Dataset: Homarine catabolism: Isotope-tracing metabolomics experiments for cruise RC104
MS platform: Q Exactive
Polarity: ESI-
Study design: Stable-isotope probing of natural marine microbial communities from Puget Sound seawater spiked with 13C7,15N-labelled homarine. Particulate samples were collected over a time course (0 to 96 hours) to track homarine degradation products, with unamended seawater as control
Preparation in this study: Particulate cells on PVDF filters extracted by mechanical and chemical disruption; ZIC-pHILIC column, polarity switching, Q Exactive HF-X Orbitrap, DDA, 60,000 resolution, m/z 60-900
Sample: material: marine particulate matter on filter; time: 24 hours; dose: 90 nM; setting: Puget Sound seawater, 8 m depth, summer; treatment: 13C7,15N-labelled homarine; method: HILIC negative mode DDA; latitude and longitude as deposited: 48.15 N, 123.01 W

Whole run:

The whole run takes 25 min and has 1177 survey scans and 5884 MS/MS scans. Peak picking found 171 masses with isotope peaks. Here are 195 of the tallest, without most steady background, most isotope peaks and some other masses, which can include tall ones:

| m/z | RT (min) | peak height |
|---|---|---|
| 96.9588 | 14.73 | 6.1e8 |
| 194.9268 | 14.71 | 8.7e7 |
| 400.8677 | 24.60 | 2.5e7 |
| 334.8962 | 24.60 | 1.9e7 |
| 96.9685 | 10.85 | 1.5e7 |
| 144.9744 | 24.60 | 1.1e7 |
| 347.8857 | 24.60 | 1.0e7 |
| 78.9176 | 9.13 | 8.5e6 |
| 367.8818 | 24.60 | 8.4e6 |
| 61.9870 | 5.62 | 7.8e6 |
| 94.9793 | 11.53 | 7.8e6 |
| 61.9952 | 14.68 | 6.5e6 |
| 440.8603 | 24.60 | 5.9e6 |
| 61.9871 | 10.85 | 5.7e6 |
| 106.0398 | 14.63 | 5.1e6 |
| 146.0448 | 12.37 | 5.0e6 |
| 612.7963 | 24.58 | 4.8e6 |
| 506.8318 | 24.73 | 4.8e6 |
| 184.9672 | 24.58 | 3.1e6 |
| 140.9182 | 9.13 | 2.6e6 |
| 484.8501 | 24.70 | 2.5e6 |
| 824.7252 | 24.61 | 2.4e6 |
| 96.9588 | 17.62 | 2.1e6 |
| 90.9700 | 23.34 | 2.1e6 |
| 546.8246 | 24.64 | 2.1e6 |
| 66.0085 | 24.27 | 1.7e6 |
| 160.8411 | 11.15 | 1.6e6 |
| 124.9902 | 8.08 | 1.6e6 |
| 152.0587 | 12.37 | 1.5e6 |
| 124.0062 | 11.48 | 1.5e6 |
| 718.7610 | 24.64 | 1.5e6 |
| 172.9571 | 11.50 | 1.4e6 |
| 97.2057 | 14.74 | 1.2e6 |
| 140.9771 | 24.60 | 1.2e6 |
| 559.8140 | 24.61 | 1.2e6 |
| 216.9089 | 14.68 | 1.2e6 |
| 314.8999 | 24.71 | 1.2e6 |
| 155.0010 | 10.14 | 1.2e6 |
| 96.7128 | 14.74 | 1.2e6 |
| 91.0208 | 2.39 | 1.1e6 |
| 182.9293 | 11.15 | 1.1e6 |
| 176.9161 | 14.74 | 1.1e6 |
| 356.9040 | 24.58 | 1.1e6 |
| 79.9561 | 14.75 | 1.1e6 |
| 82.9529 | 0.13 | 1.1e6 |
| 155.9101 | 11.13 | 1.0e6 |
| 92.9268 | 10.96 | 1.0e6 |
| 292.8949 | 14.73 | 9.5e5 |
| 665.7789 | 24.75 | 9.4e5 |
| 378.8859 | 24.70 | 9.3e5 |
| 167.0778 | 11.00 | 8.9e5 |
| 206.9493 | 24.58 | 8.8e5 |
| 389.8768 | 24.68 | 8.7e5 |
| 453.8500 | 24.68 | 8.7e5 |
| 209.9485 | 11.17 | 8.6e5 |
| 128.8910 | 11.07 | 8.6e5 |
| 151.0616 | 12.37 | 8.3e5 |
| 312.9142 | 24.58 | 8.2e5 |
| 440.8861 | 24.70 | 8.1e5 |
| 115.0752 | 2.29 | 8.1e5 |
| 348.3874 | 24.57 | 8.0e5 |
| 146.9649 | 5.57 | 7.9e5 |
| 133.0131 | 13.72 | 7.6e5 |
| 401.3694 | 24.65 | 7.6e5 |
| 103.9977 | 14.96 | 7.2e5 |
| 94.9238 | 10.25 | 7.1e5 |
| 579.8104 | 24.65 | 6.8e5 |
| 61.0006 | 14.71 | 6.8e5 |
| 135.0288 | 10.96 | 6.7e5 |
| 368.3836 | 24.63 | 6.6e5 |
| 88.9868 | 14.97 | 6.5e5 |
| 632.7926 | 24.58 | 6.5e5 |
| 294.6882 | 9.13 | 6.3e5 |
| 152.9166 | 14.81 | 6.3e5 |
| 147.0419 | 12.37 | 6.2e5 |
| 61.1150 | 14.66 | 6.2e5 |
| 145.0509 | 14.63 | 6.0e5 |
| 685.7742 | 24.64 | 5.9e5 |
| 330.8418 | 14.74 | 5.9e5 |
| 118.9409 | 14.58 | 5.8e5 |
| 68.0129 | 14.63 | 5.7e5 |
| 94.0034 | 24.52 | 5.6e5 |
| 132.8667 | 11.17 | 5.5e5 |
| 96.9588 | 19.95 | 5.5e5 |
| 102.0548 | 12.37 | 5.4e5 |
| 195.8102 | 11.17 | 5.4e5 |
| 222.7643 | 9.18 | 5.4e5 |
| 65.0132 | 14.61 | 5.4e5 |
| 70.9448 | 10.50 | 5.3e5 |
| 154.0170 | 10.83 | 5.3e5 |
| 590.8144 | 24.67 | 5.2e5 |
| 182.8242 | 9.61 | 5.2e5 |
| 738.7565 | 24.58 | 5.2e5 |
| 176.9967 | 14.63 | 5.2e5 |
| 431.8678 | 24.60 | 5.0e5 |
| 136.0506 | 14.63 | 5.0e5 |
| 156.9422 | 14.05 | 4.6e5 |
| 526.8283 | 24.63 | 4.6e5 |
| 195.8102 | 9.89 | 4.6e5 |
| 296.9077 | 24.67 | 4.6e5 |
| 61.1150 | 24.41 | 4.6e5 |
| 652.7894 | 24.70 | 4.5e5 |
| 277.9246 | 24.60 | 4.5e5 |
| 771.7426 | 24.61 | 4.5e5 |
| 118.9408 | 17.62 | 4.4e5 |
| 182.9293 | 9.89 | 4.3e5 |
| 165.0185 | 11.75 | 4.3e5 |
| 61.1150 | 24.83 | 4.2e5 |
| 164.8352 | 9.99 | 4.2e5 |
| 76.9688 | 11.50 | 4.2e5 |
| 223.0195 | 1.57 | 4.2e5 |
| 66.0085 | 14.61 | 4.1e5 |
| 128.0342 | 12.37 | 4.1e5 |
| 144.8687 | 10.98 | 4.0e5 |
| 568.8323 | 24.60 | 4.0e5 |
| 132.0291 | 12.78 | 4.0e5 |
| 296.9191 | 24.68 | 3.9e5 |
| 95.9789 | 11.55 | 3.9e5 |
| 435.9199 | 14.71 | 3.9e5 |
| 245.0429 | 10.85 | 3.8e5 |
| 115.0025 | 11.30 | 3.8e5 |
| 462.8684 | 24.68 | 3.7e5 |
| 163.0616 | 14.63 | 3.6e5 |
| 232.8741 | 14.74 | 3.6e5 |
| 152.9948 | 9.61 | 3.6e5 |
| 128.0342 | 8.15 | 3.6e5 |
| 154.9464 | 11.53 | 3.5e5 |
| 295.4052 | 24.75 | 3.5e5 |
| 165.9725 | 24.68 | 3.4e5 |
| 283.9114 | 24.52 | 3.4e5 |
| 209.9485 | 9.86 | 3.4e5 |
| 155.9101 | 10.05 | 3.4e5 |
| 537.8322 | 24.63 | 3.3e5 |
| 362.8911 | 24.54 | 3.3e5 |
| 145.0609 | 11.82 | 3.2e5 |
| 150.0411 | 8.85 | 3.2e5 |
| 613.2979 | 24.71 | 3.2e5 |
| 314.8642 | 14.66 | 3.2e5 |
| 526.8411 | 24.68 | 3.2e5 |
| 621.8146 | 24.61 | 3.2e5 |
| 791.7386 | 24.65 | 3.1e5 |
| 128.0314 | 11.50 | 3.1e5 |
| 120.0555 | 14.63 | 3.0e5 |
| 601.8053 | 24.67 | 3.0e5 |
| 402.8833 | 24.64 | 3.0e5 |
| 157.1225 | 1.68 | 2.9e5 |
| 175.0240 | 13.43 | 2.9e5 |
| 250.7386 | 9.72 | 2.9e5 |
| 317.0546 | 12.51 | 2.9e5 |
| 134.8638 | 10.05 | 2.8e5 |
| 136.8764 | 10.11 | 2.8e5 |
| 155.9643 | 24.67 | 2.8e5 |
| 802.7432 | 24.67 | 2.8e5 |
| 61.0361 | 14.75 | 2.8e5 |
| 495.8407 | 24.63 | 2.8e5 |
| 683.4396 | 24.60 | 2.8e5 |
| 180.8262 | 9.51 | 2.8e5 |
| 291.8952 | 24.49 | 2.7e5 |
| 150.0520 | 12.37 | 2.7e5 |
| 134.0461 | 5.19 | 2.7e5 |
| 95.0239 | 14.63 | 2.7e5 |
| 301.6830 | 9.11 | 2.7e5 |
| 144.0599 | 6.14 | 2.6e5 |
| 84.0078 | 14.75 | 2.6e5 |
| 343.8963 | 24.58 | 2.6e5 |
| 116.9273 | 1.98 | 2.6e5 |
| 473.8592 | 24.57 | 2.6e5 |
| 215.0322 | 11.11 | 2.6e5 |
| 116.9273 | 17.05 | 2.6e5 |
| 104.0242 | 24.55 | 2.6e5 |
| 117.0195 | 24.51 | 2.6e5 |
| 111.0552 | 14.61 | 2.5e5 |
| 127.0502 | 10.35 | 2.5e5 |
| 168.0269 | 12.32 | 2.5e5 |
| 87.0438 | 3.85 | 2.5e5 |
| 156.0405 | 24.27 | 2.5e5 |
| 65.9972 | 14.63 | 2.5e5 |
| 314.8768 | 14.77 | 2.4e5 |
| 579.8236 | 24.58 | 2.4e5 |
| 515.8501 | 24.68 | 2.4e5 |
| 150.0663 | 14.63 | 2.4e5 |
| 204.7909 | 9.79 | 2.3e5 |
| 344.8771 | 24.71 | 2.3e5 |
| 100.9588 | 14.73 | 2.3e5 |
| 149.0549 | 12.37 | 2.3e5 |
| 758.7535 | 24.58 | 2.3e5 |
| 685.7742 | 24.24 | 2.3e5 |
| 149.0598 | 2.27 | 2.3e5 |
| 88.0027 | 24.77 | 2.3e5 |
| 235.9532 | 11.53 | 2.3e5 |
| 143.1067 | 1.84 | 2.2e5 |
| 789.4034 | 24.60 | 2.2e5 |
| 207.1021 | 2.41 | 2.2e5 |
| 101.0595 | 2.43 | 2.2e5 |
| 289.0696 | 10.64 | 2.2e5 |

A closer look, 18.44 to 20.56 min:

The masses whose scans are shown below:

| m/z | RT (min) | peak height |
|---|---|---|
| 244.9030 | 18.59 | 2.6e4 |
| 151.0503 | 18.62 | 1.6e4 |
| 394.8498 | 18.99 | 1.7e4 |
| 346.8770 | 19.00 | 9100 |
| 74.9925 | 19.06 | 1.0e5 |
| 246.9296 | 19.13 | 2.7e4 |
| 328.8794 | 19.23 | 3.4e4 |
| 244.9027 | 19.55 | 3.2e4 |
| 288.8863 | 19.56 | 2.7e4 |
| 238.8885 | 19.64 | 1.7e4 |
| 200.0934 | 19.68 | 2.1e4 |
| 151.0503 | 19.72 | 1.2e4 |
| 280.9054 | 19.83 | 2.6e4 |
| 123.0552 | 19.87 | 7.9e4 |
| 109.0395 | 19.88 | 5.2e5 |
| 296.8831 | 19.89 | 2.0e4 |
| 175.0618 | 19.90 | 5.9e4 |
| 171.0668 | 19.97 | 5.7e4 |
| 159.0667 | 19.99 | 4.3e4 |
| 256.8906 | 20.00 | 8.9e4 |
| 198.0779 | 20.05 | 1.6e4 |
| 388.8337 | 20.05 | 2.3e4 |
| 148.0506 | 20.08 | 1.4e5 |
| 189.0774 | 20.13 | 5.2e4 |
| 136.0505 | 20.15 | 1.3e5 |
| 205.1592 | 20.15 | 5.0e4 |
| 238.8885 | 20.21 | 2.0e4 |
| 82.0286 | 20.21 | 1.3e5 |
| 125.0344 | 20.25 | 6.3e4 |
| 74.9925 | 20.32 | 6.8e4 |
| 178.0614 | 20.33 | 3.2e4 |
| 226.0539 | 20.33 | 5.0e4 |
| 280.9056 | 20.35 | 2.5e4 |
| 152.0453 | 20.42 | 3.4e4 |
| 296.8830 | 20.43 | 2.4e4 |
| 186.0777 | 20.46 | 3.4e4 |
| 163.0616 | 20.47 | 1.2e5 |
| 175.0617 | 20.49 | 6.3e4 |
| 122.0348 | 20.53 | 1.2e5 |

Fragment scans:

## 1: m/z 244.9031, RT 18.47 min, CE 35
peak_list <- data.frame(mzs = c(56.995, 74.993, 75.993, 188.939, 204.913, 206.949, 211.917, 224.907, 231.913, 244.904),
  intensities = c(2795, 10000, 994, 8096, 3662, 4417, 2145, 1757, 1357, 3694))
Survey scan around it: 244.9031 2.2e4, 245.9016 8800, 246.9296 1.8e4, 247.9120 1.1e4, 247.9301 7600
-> Likely inorganic or metal-containing ion.

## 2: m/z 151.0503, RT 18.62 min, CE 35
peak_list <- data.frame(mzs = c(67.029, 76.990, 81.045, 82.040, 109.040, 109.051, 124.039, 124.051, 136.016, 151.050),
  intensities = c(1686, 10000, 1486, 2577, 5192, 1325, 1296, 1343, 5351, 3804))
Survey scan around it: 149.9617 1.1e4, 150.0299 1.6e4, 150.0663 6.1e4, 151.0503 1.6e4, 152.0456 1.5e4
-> Losses from the precursor: HCN to 124.039, C2H2O to 109.040. Fragments with one fitting formula: 109.051 C3H9O4-.

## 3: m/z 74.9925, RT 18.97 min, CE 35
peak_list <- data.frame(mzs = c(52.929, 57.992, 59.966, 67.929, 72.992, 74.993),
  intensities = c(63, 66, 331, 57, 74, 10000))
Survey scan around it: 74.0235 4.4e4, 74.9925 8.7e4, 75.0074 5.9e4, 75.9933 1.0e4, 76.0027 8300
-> Likely inorganic or metal-containing ion.

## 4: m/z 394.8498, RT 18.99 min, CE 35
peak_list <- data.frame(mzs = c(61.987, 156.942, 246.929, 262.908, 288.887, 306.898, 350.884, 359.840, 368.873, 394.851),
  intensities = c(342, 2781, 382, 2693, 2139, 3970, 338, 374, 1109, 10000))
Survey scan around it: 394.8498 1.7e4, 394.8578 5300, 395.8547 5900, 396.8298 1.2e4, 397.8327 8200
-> Likely inorganic or metal-containing ion.

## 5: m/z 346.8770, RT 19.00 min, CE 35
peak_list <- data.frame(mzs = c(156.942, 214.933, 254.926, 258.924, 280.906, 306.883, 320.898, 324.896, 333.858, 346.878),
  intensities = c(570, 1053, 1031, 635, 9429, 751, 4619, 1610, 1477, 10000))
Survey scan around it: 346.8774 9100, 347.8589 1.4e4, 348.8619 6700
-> Likely inorganic or metal-containing ion.

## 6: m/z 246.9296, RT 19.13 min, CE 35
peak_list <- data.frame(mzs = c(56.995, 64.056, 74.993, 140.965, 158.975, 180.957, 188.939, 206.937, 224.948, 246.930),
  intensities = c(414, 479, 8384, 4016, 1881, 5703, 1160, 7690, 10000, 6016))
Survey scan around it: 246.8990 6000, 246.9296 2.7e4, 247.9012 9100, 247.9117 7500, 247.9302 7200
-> Likely inorganic or metal-containing ion.

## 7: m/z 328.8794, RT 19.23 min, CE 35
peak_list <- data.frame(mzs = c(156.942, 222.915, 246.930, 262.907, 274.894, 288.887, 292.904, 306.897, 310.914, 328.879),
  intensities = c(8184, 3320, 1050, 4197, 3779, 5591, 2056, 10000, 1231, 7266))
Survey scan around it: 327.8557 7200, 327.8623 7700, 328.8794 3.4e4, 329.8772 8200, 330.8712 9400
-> Likely inorganic or metal-containing ion.

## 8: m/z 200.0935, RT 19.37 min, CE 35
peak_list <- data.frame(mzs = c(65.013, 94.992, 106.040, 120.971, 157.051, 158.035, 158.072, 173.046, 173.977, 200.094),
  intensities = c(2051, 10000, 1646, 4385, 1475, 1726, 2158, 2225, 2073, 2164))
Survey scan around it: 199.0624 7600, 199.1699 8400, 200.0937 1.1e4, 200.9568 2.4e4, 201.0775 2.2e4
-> Fragments with one fitting formula: 157.051 C7H9O4-.

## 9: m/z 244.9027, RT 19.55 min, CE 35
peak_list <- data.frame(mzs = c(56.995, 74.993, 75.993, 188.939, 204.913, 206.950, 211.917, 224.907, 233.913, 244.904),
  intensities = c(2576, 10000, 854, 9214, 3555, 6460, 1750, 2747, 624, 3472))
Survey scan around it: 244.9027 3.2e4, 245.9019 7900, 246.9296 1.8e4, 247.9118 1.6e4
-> Likely inorganic or metal-containing ion.

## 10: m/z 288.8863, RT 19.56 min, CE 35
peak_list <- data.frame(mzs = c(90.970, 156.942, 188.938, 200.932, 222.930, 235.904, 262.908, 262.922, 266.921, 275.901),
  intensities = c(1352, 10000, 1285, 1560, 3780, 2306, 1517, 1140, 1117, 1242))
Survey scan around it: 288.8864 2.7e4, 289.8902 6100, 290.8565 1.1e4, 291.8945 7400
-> Likely inorganic or metal-containing ion.

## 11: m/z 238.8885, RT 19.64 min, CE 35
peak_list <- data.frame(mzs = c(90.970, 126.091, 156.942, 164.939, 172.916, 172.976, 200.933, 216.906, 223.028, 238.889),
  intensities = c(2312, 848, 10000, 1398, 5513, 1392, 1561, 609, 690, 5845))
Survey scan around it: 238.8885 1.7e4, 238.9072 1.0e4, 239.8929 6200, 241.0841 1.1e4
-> Likely inorganic or metal-containing ion.

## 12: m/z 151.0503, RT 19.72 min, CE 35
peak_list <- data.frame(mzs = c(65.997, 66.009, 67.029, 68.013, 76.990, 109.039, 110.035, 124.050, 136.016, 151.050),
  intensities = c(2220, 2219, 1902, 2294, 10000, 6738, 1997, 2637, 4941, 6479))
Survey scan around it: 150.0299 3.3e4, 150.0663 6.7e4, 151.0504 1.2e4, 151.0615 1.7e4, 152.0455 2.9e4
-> Losses from the precursor: C2H2O to 109.039. The spectrum may be mixed.

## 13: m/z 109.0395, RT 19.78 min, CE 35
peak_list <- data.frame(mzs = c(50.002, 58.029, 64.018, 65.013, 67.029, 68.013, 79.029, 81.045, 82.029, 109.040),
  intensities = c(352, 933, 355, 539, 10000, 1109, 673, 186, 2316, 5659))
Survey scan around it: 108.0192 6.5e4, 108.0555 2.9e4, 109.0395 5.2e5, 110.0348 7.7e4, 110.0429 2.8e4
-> Losses from the precursor: HCN to 82.029, C2H2O to 67.029.

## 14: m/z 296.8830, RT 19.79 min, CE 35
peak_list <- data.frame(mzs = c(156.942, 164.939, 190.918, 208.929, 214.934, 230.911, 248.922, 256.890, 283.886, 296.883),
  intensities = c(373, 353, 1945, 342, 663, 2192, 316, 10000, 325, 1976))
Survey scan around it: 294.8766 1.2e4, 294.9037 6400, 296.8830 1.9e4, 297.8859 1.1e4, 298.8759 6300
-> Likely inorganic or metal-containing ion.

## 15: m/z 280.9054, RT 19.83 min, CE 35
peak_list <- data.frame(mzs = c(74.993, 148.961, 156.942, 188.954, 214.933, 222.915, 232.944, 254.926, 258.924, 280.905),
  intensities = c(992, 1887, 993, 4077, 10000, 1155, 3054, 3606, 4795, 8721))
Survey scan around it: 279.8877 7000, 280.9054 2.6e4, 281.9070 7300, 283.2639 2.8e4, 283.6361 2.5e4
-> Likely inorganic or metal-containing ion.

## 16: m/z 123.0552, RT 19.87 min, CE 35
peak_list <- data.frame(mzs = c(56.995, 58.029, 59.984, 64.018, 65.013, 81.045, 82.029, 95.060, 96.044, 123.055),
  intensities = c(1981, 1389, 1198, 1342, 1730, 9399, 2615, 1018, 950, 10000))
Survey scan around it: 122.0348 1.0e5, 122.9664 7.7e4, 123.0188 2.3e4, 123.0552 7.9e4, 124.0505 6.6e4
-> Losses from the precursor: C2H2O to 81.045. The spectrum may be mixed.

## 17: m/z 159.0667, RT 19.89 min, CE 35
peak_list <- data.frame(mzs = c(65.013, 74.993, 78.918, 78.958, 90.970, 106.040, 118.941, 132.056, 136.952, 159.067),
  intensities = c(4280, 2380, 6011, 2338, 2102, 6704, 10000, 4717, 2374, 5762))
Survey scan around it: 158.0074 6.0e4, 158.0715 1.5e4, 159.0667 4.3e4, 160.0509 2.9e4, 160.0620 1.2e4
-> Losses from the precursor: HCN to 132.056.

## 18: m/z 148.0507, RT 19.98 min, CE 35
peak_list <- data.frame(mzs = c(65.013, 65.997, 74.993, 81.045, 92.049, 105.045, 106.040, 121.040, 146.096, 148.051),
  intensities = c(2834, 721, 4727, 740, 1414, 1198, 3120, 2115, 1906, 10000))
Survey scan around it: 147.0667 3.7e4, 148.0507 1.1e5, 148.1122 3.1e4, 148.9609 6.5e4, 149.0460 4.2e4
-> Losses from the precursor: HCN to 121.040, C2H2O to 106.040, HNCO to 105.045.

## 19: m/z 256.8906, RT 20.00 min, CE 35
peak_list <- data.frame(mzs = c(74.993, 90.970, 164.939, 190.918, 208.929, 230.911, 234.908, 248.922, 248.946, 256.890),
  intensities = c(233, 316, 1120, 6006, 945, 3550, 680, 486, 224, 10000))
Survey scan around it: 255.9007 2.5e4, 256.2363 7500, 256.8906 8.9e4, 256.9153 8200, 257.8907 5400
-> Likely inorganic or metal-containing ion.

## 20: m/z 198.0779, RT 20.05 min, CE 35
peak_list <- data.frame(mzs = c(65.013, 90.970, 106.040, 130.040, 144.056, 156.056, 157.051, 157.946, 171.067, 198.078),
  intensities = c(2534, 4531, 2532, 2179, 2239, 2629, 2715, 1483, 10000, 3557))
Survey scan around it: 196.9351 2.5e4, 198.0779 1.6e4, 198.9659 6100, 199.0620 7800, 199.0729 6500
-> Losses from the precursor: HCN to 171.067. Fragments with one fitting formula: 157.051 C7H9O4-.

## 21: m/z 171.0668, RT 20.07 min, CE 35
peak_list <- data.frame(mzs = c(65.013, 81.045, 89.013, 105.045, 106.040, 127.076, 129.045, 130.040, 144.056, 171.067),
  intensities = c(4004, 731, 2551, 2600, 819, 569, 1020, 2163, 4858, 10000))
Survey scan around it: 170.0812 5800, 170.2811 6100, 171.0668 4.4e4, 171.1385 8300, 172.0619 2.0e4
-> Best ion formula, uncertain: C9H7N4-. This spectrum alone may not be enough to confirm it.

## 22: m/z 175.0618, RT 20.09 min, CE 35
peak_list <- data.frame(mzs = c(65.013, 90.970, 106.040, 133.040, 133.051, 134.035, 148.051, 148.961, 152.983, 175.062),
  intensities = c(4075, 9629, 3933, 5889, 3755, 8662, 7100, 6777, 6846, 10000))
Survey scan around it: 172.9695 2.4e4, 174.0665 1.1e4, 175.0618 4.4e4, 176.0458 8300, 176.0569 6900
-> Best ion formula, uncertain: C7H11O5-. This scan alone may not settle the call. Some main peaks are unassigned, so the spectrum may be mixed.

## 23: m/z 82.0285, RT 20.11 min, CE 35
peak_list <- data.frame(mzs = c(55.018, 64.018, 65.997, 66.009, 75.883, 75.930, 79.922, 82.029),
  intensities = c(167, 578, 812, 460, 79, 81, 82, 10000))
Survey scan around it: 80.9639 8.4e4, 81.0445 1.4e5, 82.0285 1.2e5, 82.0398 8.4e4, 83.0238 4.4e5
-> Losses from the precursor: H2O to 64.018, HCN to 55.018.

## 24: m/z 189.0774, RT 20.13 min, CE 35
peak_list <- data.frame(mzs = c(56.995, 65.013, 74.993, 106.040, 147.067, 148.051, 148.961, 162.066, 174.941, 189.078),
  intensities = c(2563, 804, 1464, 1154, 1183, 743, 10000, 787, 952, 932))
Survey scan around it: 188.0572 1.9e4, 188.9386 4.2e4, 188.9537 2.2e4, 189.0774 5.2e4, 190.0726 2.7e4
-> Fragments with one fitting formula: 147.067 C6H11O4-. The spectrum may be mixed.

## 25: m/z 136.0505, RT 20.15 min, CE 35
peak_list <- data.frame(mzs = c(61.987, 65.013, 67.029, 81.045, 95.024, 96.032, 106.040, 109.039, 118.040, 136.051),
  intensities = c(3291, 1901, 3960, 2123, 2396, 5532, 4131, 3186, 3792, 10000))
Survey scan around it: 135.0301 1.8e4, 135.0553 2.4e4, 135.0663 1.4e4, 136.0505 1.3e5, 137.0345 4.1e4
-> Losses from the precursor: H2O to 118.040, HCN to 109.039, CH2O to 106.040.

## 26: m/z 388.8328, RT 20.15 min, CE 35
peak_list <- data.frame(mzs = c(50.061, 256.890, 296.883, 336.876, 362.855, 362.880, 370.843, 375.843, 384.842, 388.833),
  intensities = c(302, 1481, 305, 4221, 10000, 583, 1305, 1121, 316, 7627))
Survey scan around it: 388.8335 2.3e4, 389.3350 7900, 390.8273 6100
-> Likely inorganic or metal-containing ion.

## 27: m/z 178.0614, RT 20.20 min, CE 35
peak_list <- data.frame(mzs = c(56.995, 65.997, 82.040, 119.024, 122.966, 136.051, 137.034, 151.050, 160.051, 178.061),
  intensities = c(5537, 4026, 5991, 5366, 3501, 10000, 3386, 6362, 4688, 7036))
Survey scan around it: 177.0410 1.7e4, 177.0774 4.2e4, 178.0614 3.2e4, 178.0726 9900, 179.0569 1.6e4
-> Losses from the precursor: H2O to 160.051, HCN to 151.050, C2H2O to 136.051.

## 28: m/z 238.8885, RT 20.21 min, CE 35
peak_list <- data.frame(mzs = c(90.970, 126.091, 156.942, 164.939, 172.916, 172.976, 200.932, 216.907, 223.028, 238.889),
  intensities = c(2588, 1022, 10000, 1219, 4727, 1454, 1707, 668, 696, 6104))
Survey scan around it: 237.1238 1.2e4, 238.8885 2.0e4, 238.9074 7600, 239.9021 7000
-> Likely inorganic or metal-containing ion.

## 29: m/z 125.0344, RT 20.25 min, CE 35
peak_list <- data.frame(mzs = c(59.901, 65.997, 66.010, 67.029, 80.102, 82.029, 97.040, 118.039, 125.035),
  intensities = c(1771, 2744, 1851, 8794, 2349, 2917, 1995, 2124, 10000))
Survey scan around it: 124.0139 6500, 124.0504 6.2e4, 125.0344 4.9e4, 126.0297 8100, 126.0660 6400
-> Losses from the precursor: CO to 97.040, HNCO to 82.029.

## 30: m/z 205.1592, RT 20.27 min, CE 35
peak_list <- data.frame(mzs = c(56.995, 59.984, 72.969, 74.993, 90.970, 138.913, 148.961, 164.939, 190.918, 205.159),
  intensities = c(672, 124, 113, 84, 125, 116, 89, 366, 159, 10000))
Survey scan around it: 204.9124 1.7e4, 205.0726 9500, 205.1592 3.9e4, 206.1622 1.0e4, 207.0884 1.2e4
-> Best ion formula, uncertain: C14H21O-. This scan alone may not settle the call.

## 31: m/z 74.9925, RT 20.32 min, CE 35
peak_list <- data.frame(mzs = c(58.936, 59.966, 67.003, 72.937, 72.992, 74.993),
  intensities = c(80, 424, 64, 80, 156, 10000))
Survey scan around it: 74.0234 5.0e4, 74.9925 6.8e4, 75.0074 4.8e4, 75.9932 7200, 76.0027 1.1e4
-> Likely inorganic or metal-containing ion.

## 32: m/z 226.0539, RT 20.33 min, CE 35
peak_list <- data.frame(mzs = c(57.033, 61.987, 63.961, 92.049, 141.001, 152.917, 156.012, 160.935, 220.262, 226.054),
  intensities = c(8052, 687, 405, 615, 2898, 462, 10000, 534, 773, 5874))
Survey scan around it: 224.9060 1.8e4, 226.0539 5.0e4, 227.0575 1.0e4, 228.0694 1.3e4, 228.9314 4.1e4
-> Best ion formula, uncertain: C10H12NO3S-. This spectrum alone may not be enough to confirm it.

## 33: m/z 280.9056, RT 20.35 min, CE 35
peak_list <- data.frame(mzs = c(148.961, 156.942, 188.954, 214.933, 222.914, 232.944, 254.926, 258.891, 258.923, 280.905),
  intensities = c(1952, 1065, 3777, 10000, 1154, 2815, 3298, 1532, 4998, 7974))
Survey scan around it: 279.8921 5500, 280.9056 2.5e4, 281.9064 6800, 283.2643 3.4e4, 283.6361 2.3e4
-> Likely inorganic or metal-containing ion.

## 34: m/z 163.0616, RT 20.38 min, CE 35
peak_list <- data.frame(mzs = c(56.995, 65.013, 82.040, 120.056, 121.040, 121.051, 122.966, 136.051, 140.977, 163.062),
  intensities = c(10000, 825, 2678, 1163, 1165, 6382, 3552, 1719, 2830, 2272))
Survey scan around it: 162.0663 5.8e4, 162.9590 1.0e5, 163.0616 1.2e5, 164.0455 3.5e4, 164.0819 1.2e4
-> Losses from the precursor: HCN to 136.051, C2H2O to 121.051, HNCO to 120.056.

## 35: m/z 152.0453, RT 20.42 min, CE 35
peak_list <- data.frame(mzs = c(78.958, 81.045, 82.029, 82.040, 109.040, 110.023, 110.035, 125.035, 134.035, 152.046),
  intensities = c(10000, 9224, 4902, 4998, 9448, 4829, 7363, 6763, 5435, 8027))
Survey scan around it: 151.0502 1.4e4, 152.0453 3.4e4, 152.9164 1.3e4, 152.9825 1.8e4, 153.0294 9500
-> Best ion formula, uncertain: C6H6N3O2-.

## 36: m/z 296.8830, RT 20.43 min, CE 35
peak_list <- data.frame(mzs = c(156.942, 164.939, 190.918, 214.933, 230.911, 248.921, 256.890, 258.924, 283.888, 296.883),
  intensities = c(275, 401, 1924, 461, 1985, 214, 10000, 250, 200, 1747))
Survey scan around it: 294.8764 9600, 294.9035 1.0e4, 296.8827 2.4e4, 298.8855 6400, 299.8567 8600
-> Likely inorganic or metal-containing ion.

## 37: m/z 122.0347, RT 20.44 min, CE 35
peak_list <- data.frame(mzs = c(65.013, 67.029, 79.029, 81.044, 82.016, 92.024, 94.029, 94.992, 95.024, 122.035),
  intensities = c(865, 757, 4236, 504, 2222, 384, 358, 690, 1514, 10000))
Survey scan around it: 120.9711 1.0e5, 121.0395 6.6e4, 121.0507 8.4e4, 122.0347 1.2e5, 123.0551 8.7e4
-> Losses from the precursor: HCN to 95.024, HNCO to 79.029.

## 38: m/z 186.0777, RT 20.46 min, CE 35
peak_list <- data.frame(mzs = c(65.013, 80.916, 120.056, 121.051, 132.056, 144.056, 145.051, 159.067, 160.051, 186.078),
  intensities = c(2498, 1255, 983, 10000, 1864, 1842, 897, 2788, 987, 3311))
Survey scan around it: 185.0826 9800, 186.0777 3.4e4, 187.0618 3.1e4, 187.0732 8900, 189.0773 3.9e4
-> Best ion formula, uncertain: C9H8N5-. This spectrum alone may not be enough to confirm it.

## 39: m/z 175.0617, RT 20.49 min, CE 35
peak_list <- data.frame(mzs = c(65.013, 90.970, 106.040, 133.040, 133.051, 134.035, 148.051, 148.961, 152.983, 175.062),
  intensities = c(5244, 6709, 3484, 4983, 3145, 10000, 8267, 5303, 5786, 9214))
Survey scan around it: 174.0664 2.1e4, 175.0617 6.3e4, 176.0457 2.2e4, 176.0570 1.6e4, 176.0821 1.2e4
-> Best ion formula, uncertain: C7H11O5-. This scan alone may not settle the call. Some main peaks are unassigned, so the spectrum may be mixed.

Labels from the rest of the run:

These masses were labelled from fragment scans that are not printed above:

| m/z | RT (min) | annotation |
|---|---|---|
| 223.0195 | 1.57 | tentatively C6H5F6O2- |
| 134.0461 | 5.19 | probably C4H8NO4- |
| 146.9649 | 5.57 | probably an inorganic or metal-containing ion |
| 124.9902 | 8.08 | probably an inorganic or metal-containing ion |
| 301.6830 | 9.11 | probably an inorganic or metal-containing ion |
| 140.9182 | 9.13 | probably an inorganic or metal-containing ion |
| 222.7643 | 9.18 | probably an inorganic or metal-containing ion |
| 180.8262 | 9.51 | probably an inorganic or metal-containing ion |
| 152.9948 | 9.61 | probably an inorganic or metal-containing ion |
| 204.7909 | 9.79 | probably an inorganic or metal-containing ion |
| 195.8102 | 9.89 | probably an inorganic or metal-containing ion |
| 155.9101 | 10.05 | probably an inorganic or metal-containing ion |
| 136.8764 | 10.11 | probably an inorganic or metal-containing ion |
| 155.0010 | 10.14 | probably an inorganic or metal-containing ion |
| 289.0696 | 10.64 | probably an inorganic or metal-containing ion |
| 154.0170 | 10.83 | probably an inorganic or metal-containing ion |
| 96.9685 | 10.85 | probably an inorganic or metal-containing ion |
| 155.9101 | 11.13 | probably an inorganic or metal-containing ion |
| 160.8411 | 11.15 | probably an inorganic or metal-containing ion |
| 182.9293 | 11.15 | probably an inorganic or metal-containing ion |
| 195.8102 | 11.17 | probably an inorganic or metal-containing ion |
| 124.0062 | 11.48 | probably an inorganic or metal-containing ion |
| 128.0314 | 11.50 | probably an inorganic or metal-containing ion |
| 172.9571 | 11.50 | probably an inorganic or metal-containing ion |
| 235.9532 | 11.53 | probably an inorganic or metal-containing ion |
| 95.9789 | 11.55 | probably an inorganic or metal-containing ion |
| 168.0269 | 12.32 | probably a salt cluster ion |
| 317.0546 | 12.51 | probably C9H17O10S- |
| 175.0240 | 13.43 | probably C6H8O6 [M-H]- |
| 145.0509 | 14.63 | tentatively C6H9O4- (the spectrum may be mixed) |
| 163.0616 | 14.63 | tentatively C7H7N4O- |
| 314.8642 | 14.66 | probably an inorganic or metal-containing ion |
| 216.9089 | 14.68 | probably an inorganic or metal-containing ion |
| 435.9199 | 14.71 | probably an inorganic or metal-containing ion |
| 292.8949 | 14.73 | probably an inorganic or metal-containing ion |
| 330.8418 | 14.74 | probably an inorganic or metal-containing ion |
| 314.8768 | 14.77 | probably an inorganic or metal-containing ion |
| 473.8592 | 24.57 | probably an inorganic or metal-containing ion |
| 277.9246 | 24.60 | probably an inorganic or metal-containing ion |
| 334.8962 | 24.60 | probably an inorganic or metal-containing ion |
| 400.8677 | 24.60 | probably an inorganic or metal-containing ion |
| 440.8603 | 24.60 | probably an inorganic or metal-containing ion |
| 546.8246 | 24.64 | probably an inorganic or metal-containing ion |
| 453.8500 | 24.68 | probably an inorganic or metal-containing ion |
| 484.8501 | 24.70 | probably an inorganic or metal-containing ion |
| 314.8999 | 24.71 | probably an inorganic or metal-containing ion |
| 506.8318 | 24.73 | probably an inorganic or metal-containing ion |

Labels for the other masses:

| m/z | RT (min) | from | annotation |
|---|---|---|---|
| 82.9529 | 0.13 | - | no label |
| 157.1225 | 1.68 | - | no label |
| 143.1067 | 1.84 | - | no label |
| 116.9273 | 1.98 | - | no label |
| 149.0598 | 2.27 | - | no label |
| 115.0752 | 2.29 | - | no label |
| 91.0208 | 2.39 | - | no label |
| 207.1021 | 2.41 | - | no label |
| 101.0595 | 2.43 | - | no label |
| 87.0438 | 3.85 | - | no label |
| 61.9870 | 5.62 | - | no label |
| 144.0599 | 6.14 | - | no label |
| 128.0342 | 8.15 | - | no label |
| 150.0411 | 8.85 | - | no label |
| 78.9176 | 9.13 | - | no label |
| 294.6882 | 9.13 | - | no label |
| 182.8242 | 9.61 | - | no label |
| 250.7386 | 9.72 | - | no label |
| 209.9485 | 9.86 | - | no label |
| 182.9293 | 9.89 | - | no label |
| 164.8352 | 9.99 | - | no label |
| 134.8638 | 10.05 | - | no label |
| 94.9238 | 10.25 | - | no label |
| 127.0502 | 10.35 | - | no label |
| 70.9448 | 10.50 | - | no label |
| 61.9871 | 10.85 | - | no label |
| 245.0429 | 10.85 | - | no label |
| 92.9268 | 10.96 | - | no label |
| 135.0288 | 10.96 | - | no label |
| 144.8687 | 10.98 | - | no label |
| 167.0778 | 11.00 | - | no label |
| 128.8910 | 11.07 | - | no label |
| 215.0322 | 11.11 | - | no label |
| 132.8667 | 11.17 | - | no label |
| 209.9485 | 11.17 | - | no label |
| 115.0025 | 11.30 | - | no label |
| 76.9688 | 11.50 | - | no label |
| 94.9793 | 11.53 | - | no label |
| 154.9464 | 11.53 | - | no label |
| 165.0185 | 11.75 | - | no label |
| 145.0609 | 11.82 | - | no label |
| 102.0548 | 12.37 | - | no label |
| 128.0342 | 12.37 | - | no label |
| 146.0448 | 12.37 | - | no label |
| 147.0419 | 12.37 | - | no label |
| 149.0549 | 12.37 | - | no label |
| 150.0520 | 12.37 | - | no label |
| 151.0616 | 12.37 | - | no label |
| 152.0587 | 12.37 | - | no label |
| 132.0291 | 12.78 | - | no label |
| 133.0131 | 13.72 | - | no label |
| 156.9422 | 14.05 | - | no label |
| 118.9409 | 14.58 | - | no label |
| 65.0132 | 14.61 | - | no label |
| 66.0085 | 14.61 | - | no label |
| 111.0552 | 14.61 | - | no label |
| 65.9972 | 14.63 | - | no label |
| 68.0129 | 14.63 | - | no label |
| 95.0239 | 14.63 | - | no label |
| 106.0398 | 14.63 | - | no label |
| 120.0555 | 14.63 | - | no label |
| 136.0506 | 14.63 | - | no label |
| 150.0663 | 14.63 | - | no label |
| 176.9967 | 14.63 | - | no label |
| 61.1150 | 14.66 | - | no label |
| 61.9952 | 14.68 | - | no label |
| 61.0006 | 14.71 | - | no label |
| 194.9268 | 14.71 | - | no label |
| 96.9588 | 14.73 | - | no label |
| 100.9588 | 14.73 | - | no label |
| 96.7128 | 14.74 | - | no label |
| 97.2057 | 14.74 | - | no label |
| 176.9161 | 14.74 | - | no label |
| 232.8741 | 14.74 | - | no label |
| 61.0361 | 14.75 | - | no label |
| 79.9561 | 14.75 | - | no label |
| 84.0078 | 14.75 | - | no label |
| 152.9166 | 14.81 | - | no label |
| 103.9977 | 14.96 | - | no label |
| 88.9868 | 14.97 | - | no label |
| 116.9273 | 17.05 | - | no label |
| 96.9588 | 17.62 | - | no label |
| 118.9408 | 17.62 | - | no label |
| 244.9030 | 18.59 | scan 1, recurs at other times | probably an inorganic or metal-containing ion (perhaps background, or a peak's tail) |
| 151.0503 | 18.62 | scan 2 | no label |
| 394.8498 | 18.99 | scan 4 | probably an inorganic or metal-containing ion |
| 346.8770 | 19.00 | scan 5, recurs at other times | probably an inorganic or metal-containing ion (perhaps background, or a peak's tail) |
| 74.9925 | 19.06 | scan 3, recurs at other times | probably an inorganic or metal-containing ion (perhaps background, or a peak's tail) |
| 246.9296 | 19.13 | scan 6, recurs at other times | probably an inorganic or metal-containing ion (perhaps background, or a peak's tail) |
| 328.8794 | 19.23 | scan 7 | probably an inorganic or metal-containing ion |
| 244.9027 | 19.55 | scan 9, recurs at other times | probably an inorganic or metal-containing ion (perhaps background, or a peak's tail) |
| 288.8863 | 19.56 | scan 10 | probably an inorganic or metal-containing ion |
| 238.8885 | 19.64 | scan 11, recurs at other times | probably an inorganic or metal-containing ion (perhaps background, or a peak's tail) |
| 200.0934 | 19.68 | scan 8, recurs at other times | no label (perhaps background, or a peak's tail) |
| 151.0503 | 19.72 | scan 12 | no label |
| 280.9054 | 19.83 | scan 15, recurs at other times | probably an inorganic or metal-containing ion (perhaps background, or a peak's tail) |
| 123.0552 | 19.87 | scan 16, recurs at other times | no label (perhaps background, or a peak's tail) |
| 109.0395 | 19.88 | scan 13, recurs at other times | no label (perhaps background, or a peak's tail) |
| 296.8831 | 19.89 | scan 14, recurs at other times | probably an inorganic or metal-containing ion (perhaps background, or a peak's tail) |
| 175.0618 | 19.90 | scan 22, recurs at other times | tentatively C7H11O5- (the spectrum may be mixed) (perhaps background, or a peak's tail) |
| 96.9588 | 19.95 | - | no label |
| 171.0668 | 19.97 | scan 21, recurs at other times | tentatively C9H7N4- (perhaps background, or a peak's tail) |
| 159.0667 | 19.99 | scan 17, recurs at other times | no label (perhaps background, or a peak's tail) |
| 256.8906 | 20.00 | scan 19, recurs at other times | probably an inorganic or metal-containing ion (perhaps background, or a peak's tail) |
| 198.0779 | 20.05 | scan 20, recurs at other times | no label (perhaps background, or a peak's tail) |
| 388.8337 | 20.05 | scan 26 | probably an inorganic or metal-containing ion |
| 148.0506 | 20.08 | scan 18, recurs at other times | no label (perhaps background, or a peak's tail) |
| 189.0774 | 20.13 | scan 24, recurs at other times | no label (perhaps background, or a peak's tail) |
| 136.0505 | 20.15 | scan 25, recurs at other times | no label (perhaps background, or a peak's tail) |
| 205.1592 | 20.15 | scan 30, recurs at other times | tentatively C14H21O- (perhaps background, or a peak's tail) |
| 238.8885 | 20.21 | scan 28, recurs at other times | probably an inorganic or metal-containing ion (perhaps background, or a peak's tail) |
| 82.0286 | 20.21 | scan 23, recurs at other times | no label (perhaps background, or a peak's tail) |
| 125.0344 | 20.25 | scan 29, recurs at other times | no label (perhaps background, or a peak's tail) |
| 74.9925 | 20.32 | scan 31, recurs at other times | probably an inorganic or metal-containing ion (perhaps background, or a peak's tail) |
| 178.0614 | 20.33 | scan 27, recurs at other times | no label (perhaps background, or a peak's tail) |
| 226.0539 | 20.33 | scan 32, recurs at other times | tentatively C10H12NO3S- (perhaps background, or a peak's tail) |
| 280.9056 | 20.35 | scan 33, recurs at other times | probably an inorganic or metal-containing ion (perhaps background, or a peak's tail) |
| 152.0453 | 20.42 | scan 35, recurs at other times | tentatively C6H6N3O2- (perhaps background, or a peak's tail) |
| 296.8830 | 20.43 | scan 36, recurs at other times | probably an inorganic or metal-containing ion (perhaps background, or a peak's tail) |
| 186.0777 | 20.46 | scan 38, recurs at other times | tentatively C9H8N5- (perhaps background, or a peak's tail) |
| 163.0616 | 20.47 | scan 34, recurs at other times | no label (perhaps background, or a peak's tail) |
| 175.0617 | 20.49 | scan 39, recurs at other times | tentatively C7H11O5- (the spectrum may be mixed) (perhaps background, or a peak's tail) |
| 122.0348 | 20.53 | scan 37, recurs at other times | no label (perhaps background, or a peak's tail) |
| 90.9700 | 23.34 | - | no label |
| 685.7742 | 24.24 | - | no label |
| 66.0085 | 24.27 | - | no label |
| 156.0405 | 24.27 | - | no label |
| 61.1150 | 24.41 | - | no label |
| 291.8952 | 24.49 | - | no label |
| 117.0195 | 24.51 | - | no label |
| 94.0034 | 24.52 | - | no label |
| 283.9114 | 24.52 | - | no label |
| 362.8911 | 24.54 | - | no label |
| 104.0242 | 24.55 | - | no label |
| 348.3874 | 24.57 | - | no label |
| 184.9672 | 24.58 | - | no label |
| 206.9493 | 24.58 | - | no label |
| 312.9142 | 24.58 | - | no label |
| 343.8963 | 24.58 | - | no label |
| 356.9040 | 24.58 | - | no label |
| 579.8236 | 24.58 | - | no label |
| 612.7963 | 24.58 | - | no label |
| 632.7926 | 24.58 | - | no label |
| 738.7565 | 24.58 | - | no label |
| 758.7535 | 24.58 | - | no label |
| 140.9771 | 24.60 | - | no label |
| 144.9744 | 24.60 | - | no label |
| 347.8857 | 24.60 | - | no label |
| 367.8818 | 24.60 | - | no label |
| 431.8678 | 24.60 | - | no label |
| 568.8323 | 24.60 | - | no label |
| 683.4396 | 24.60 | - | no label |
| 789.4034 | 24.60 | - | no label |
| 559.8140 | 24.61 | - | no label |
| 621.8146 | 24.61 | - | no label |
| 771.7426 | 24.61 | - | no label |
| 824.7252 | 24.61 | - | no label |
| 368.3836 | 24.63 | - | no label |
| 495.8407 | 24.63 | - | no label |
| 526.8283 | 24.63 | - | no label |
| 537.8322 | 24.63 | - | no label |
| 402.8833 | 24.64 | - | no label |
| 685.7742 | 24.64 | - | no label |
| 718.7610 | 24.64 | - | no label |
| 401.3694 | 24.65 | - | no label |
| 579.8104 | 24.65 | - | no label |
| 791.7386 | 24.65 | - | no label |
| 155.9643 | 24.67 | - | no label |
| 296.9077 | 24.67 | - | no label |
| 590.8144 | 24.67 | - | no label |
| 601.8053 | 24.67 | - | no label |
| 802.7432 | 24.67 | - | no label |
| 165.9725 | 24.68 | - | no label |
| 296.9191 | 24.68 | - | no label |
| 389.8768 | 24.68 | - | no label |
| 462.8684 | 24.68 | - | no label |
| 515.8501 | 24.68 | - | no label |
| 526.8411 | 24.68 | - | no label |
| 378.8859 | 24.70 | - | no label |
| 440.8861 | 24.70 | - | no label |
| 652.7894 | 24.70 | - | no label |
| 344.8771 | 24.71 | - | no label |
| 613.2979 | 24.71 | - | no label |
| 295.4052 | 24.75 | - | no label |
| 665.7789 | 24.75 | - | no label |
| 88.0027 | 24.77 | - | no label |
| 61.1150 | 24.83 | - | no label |